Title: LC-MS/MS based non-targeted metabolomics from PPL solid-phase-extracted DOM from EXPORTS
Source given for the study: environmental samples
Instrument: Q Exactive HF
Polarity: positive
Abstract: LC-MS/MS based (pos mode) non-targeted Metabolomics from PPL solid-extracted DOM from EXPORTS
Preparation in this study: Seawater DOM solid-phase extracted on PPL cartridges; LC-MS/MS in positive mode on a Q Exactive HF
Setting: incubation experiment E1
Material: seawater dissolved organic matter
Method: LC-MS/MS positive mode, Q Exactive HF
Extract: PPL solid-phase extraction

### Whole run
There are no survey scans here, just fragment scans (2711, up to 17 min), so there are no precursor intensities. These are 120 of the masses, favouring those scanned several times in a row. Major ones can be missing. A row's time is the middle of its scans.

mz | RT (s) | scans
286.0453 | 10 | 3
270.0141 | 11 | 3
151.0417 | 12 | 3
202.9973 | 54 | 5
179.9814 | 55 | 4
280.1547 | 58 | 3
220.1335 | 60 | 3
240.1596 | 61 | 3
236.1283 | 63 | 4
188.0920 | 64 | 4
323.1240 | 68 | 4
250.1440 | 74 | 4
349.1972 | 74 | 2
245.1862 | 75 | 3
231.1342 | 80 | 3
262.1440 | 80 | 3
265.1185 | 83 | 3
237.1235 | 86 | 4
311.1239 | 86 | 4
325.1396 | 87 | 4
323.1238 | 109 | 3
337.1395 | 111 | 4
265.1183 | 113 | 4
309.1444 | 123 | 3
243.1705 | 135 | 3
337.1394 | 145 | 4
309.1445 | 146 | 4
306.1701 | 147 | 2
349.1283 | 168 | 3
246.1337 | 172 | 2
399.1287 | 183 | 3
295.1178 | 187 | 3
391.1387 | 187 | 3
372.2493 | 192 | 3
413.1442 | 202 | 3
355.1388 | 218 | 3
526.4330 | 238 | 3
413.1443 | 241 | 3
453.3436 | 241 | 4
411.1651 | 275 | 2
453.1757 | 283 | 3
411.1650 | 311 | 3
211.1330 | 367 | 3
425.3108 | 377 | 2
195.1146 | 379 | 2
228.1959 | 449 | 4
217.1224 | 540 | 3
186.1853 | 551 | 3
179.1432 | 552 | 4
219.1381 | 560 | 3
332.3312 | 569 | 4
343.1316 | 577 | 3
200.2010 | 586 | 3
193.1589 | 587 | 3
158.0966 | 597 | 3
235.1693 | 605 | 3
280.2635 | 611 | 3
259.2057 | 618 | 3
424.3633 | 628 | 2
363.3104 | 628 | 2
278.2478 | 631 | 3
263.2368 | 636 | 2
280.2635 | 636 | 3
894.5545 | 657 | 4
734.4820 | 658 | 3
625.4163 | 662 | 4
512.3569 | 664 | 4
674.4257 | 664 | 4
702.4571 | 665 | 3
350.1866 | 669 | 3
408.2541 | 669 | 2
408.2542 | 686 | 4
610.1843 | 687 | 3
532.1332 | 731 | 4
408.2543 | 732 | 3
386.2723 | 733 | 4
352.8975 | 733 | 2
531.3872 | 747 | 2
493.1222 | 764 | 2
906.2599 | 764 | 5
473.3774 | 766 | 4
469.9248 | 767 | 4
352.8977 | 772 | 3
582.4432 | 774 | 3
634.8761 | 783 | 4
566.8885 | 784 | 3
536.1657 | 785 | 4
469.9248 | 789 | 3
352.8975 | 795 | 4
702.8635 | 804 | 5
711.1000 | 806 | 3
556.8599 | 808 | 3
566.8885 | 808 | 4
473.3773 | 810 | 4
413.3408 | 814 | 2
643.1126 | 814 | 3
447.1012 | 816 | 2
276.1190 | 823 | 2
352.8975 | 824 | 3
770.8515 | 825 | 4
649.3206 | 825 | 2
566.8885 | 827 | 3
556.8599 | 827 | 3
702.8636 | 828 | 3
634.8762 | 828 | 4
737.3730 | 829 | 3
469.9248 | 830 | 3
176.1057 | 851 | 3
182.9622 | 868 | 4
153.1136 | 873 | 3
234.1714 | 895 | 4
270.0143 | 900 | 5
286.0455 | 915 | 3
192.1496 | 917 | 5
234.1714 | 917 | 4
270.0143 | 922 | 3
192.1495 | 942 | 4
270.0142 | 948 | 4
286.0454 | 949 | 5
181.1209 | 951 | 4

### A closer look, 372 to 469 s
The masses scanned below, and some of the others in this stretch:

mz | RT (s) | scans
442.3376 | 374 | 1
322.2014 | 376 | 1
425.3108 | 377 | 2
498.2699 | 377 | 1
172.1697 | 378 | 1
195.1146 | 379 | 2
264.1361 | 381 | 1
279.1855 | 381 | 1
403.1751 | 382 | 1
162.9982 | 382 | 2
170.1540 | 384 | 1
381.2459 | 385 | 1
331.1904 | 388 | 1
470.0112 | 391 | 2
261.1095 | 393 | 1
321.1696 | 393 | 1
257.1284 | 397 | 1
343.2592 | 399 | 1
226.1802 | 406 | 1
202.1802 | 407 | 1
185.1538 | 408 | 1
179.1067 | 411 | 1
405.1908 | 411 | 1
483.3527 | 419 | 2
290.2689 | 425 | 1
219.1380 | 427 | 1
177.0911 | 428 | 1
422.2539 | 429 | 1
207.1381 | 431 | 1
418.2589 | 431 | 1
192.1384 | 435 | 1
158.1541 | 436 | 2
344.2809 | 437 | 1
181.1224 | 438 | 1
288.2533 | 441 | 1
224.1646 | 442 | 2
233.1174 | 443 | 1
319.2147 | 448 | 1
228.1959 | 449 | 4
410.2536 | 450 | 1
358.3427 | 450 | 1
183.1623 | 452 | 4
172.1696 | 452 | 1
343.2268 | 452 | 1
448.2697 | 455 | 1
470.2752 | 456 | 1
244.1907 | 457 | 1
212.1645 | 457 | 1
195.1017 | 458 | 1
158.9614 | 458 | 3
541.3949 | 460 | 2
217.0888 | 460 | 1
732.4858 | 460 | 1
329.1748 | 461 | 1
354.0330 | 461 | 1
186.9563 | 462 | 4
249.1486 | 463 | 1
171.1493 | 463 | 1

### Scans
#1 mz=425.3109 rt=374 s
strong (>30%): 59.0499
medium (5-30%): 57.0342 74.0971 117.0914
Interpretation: Tentatively CC(O)COCC(C)OCC(C)OCC(C)OCC(C)OCC(C)OCC(C)O or a related isomer (C21H44O8, [M+H]+). Class: Organooxygen compounds.
Peaks: m/z 57.0342 C3H5O+ | m/z 59.0499 C3H7O+ | m/z 117.0914 C6H13O2+

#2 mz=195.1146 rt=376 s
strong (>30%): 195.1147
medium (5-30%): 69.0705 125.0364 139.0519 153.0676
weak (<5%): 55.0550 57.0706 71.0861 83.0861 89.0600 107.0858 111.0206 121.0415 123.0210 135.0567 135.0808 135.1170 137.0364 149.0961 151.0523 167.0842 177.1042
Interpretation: Tentatively Octylphosphonic acid, CCCCCCCCP(=O)(O)O or a related isomer (C8H19O3P, [M+H]+). Class: Organic phosphonic acids and derivatives.
Peaks: m/z 55.0550 C4H7+ | m/z 57.0706 C4H9+ (C4H11O3P lost) | m/z 69.0705 C5H9+ | m/z 71.0861 C5H11+ (C3H9O3P lost) | m/z 83.0861 C6H11+ | m/z 107.0858 C8H11+ | m/z 111.0206 C2H8O3P+ (C6H12 lost) | m/z 123.0210 C3H8O3P+ (C5H12 lost) | m/z 125.0364 C3H10O3P+ (C5H10 lost) | m/z 137.0364 C4H10O3P+ (C4H10 lost) | m/z 139.0519 C4H12O3P+ (C4H8 lost) | m/z 151.0523 C5H12O3P+ (C3H8 lost) | m/z 153.0676 C5H14O3P+ (C3H6 lost) | m/z 167.0842 C6H16O3P+ (C2H4 lost) | m/z 195.1147 precursor
Chance of each structure for C8H19O3P [M+H]+: Octylphosphonic acid, CCCCCCCCP(=O)(O)O 0.28 | something else 0.72

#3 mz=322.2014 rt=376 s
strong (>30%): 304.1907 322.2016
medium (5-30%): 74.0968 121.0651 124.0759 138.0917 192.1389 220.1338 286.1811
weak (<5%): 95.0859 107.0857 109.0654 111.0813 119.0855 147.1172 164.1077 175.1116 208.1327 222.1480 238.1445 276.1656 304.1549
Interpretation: The ion is C18H28NO4+.
Peaks: m/z 74.0968 C4H12N+ | m/z 95.0859 C7H11+ | m/z 107.0857 C8H11+ | m/z 109.0654 C7H9O+ | m/z 111.0813 C7H11O+ | m/z 119.0855 C9H11+ | m/z 121.0651 C8H9O+ | m/z 124.0759 C7H10NO+ (C11H18O3 lost) | m/z 138.0917 C8H12NO+ (C10H16O3 lost) | m/z 147.1172 C11H15+ (C7H13NO4 lost) | m/z 164.1077 C10H14NO+ (C8H14O3 lost) | m/z 175.1116 C12H15O+ (C6H13NO3 lost) | m/z 192.1389 C12H18NO+ (C6H10O3 lost) | m/z 220.1338 C13H18NO2+ (C5H10O2 lost) | m/z 238.1445 C13H20NO3+ (C5H8O lost) | m/z 286.1811 C18H24NO2+ (2 H2O lost) | m/z 322.2016 precursor

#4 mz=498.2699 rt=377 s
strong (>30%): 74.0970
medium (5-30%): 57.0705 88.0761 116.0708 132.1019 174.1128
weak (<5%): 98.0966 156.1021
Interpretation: Candidate ion formulas, none certain: C25H40NO9+, score 0.86. Assuming C25H40NO9+: assigned ions: 174.1128 C8H16NO3+, 156.1021 C8H14NO2+, 57.0705 C4H9+.

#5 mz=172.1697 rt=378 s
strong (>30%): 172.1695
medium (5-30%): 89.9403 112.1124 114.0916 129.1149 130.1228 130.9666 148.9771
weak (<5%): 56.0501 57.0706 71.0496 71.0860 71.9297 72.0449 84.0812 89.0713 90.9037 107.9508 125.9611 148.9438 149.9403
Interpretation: The ion is C10H22NO+.
Peaks: m/z 56.0501 C3H6N+ (C7H16O lost) | m/z 57.0706 C4H9+ (C6H13NO lost) | m/z 71.0496 C4H7O+ (C6H15N lost) | m/z 71.0860 C5H11+ (C5H11NO lost) | m/z 72.0449 C3H6NO+ (C7H16 lost) | m/z 84.0812 C5H10N+ (C5H12O lost) | m/z 112.1124 C7H14N+ (C3H8O lost) | m/z 114.0916 C6H12NO+ (C4H10 lost) | m/z 130.1228 C7H16NO+ (C3H6 lost) | m/z 172.1695 precursor

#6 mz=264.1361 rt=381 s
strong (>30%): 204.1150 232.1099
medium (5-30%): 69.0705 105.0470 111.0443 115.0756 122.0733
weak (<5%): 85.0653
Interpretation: Best ion formula, uncertain: C12H23ClNO3+.
Peaks: m/z 69.0705 C5H9+ (C7H14ClNO3 lost) | m/z 85.0653 C5H9O+ (C7H14ClNO2 lost) | m/z 105.0470 C5H10Cl+ (C7H13NO3 lost) | m/z 111.0443 C6H7O2+ | m/z 115.0756 C6H11O2+ (C6H12ClNO lost) | m/z 122.0733 C5H13ClN+ (C7H10O3 lost) | m/z 204.1150 C10H19ClNO+ (C2H4O2 lost) | m/z 232.1099 C11H19ClNO2+ (CH4O lost)

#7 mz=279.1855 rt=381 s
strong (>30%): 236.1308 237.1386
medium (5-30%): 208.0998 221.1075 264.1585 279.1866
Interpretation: Likely formula C19H22N2 ([M+H]+, ion C19H23N2+).
Peaks: m/z 208.0998 C14H12N2+• | m/z 221.1075 C15H13N2+ (C4H10 lost) | m/z 236.1308 C16H16N2+• | m/z 237.1386 C16H17N2+ (C3H6 lost) | m/z 279.1866 precursor
Chance of each structure for C19H22N2 [M+H]+: CCN(c1ccc(-c2cc3ccccc3[nH]2)cc1)C(C)C (in silico) 0.10 | something else 0.90

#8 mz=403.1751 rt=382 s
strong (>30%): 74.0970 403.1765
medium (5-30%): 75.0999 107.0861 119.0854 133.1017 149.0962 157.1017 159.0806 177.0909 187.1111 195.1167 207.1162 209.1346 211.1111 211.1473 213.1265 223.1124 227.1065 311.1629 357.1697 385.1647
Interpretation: The ion is C22H27O7+. Much of the strong signal is not assigned to this ion.

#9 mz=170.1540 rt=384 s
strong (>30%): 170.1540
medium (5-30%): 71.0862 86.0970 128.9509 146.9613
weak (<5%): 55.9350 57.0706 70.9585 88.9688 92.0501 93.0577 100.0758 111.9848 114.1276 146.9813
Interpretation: Best ion formula, uncertain: C10H20NO+. May be an in-source fragment.

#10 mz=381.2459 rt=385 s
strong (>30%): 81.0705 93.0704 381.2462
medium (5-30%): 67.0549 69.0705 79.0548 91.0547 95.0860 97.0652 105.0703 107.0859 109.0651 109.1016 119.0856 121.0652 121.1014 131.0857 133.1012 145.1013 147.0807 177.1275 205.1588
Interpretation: Formula only (level 4): ion C22H37O3S+; adduct uncertain.
Peaks: m/z 67.0549 C5H7+ | m/z 69.0705 C5H9+ | m/z 79.0548 C6H7+ | m/z 81.0705 C6H9+ | m/z 91.0547 C7H7+ | m/z 93.0704 C7H9+ | m/z 95.0860 C7H11+ | m/z 97.0652 C6H9O+ | m/z 105.0703 C8H9+ | m/z 107.0859 C8H11+ | m/z 109.0651 C7H9O+ | m/z 109.1016 C8H13+ | m/z 119.0856 C9H11+ | m/z 121.0652 C8H9O+ | m/z 121.1014 C9H13+ | m/z 131.0857 C10H11+ | m/z 133.1012 C10H13+ | m/z 145.1013 C11H13+ | m/z 147.0807 C10H11O+ | m/z 177.1275 C12H17O+ | m/z 205.1588 C14H21O+ (C8H16O2S lost) | m/z 381.2462 precursor

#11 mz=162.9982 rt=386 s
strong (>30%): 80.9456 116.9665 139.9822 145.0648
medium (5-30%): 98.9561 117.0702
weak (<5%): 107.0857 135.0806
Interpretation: Likely inorganic or metal-containing ion.

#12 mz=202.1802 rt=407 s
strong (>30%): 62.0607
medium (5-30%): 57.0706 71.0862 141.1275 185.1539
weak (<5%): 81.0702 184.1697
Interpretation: The ion is C11H24NO2+. Class: Organonitrogen compounds.
Peaks: m/z 57.0706 C4H9+ (C7H15NO2 lost) | m/z 62.0607 C2H8NO+ (C9H16O lost) | m/z 71.0862 C5H11+ (C6H13NO2 lost) | m/z 81.0702 C6H9+ | m/z 141.1275 C9H17O+ (C2H7NO lost) | m/z 184.1697 C11H22NO+ (H2O lost) | m/z 185.1539 C11H21O2+ (NH3 lost)

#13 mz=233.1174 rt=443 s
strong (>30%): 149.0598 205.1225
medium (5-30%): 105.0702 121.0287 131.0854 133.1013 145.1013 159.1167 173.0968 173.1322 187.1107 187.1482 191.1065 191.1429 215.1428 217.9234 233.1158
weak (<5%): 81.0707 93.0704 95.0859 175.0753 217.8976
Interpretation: The ion is C14H17O3+. Class: Organooxygen compounds.
Peaks: m/z 81.0707 C6H9+ (C8H8O3 lost) | m/z 93.0704 C7H9+ (C7H8O3 lost) | m/z 95.0859 C7H11+ (C7H6O3 lost) | m/z 105.0702 C8H9+ (C6H8O3 lost) | m/z 121.0287 C7H5O2+ (C7H12O lost) | m/z 131.0854 C10H11+ (C4H6O3 lost) | m/z 133.1013 C10H13+ (C4H4O3 lost) | m/z 145.1013 C11H13+ (C3H4O3 lost) | m/z 149.0598 C9H9O2+ (C5H8O lost) | m/z 159.1167 C12H15+ (C2H2O3 lost) | m/z 173.0968 C12H13O+ (C2H4O2 lost) | m/z 175.0753 C11H11O2+ (C3H6O lost) | m/z 191.1065 C12H15O2+ (C2H2O lost) | m/z 205.1225 C13H17O2+ (CO lost) | m/z 233.1158 precursor

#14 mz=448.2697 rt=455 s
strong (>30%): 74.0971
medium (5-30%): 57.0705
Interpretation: Candidate ion formulas, none certain: C25H38NO6+, score 0.70. Assuming C25H38NO6+: assigned product ions: 74.0971 C4H12N+, 57.0705 C4H9+.

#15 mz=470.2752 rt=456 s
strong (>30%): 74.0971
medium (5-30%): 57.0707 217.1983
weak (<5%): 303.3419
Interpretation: Candidate ion formulas, none certain: C24H40NO8+, score 0.31. By mass alone: 74.0971 C4H12N+.

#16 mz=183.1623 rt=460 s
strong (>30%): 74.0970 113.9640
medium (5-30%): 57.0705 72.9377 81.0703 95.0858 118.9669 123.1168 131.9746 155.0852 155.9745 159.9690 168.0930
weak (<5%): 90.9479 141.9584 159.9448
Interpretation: By mass alone: 123.1168 C9H15+, 74.0970 C4H12N+.

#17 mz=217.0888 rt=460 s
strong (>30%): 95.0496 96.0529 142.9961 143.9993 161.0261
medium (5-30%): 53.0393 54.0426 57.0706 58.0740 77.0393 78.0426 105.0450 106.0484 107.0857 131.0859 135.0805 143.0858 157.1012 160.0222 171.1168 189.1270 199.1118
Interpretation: Probably not a sample metabolite as such: magnesium adduct ion, MgC4H16N3O4Na+.

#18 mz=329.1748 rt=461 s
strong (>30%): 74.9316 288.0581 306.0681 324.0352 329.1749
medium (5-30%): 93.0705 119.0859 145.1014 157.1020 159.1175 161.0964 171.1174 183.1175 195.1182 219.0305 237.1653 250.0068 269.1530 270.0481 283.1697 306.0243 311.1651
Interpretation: Best ion formula, uncertain: C20H25O4+. Much of the strong signal is not assigned to this ion.

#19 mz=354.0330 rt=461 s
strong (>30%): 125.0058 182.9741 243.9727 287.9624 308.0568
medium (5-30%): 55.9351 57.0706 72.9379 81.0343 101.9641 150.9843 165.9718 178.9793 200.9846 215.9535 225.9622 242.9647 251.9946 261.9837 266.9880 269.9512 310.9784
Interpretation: Likely inorganic or metal-containing ion.

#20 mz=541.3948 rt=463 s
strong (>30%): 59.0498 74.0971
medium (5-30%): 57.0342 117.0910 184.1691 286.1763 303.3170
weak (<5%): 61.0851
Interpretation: Likely PPG (9), CC(O)COC(C)COC(C)COC(C)COC(C)COC(C)COC(C)COC(C)COC(C)CO (C27H56O10, [M+H]+). Class: Organooxygen compounds.
Peaks: m/z 57.0342 C3H5O+ | m/z 59.0498 C3H7O+ | m/z 117.0910 C6H13O2+
Chance of each structure for C27H56O10 [M+H]+: PPG (9), CC(O)COC(C)COC(C)COC(C)COC(C)COC(C)COC(C)COC(C)COC(C)CO 0.71 | something else 0.29

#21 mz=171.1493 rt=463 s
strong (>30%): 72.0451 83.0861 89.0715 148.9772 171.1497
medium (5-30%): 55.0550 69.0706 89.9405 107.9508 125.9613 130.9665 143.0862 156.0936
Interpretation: Likely formula C9H18N2O ([M+H]+, ion C9H19N2O+).
Peaks: m/z 55.0550 C4H7+ (C5H12N2O lost) | m/z 69.0706 C5H9+ (C4H10N2O lost) | m/z 72.0451 C3H6NO+ (C6H13N lost) | m/z 83.0861 C6H11+ (C3H8N2O lost) | m/z 89.0715 C3H9N2O+ (C6H10 lost) | m/z 171.1497 precursor
Chance of each structure for C9H18N2O [M+H]+: 3-Cyclohexyl-1,1-dimethylurea, CN(C)C(=O)NC1CCCCC1 0.49 | something else 0.51

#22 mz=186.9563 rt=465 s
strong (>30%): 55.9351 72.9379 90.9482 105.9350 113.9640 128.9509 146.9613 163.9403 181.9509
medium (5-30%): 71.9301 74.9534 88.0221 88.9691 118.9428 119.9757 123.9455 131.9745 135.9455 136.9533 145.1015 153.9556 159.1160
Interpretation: Likely inorganic or metal-containing ion.

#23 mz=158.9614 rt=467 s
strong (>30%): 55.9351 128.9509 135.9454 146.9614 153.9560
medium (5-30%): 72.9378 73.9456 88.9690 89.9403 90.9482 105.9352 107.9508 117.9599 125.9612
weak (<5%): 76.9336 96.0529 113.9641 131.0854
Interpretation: Likely salt cluster ion.

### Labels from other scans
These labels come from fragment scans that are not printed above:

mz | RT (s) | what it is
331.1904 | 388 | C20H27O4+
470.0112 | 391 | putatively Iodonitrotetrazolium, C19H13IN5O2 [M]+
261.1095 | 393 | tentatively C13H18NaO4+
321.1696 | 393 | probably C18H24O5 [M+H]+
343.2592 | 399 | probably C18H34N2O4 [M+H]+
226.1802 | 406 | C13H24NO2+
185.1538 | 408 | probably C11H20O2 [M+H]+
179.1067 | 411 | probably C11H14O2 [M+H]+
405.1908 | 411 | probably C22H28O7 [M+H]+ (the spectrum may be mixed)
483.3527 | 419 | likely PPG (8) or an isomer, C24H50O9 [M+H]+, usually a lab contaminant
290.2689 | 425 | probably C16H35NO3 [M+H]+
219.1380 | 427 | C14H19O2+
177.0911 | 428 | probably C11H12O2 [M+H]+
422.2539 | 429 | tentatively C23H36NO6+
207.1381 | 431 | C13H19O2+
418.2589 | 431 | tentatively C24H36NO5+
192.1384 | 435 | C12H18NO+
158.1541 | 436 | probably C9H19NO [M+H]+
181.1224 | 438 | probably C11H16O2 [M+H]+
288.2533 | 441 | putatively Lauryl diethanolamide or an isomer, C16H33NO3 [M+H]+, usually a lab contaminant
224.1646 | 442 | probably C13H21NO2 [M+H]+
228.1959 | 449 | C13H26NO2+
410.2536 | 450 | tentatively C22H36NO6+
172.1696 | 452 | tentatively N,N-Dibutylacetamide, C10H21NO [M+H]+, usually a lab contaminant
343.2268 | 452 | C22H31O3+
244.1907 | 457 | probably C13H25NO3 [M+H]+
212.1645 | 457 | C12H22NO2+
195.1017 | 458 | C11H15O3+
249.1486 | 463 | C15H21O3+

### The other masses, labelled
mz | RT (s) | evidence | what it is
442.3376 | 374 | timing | probably [M+NH4]+ of the molecule that gives 425.3108 (tentatively CC(O)COCC(C)OCC(C)OCC(C)OCC(C)OCC(C)OCC(C)O or an isomer), usually a lab contaminant
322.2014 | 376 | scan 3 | C18H28NO4+
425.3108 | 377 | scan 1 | tentatively CC(O)COCC(C)OCC(C)OCC(C)OCC(C)OCC(C)OCC(C)O or an isomer, C21H44O8 [M+H]+, usually a lab contaminant
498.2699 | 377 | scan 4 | no label
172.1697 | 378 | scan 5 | C10H22NO+
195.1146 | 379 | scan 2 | tentatively Octylphosphonic acid or an isomer, C8H19O3P [M+H]+, usually a lab contaminant
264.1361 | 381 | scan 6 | tentatively C12H23ClNO3+
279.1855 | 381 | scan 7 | probably C19H22N2 [M+H]+
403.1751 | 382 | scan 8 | probably C22H27O7+ (the spectrum may be mixed)
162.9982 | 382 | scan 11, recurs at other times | probably an inorganic or metal-containing ion (perhaps background, or a peak's tail)
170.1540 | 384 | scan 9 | tentatively C10H20NO+
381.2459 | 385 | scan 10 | C22H37O3S+
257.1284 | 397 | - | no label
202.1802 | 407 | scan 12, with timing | probably [M+NH4]+ of the molecule that gives 185.1538 (C11H20O2)
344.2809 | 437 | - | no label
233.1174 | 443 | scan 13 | C14H17O3+
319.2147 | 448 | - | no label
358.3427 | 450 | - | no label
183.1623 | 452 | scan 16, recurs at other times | no label (perhaps background, or a peak's tail)
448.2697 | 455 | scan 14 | no label
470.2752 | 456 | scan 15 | no label
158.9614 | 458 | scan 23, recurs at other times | probably a salt cluster ion (perhaps background, or a peak's tail)
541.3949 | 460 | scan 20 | likely PPG (9), C27H56O10 [M+H]+, usually a lab contaminant
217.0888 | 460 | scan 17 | probably a magnesium adduct ion
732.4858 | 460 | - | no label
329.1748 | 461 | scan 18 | tentatively C20H25O4+ (the spectrum may be mixed)
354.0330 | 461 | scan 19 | probably an inorganic or metal-containing ion
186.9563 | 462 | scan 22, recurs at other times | probably an inorganic or metal-containing ion (perhaps background, or a peak's tail)
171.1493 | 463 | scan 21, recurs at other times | probably C9H18N2O [M+H]+ (perhaps background, or a peak's tail)

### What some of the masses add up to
- At 377 s, 2 masses probably come from one molecule, tentatively CC(O)COCC(C)OCC(C)OCC(C)OCC(C)OCC(C)OCC(C)O or an isomer (C21H44O8), usually a lab contaminant: 425.3108 [M+H]+ and 442.3376 [M+NH4]+.
- At 408 s, 2 masses probably come from one molecule, C11H20O2: 185.1538 [M+H]+ and 202.1802 [M+NH4]+.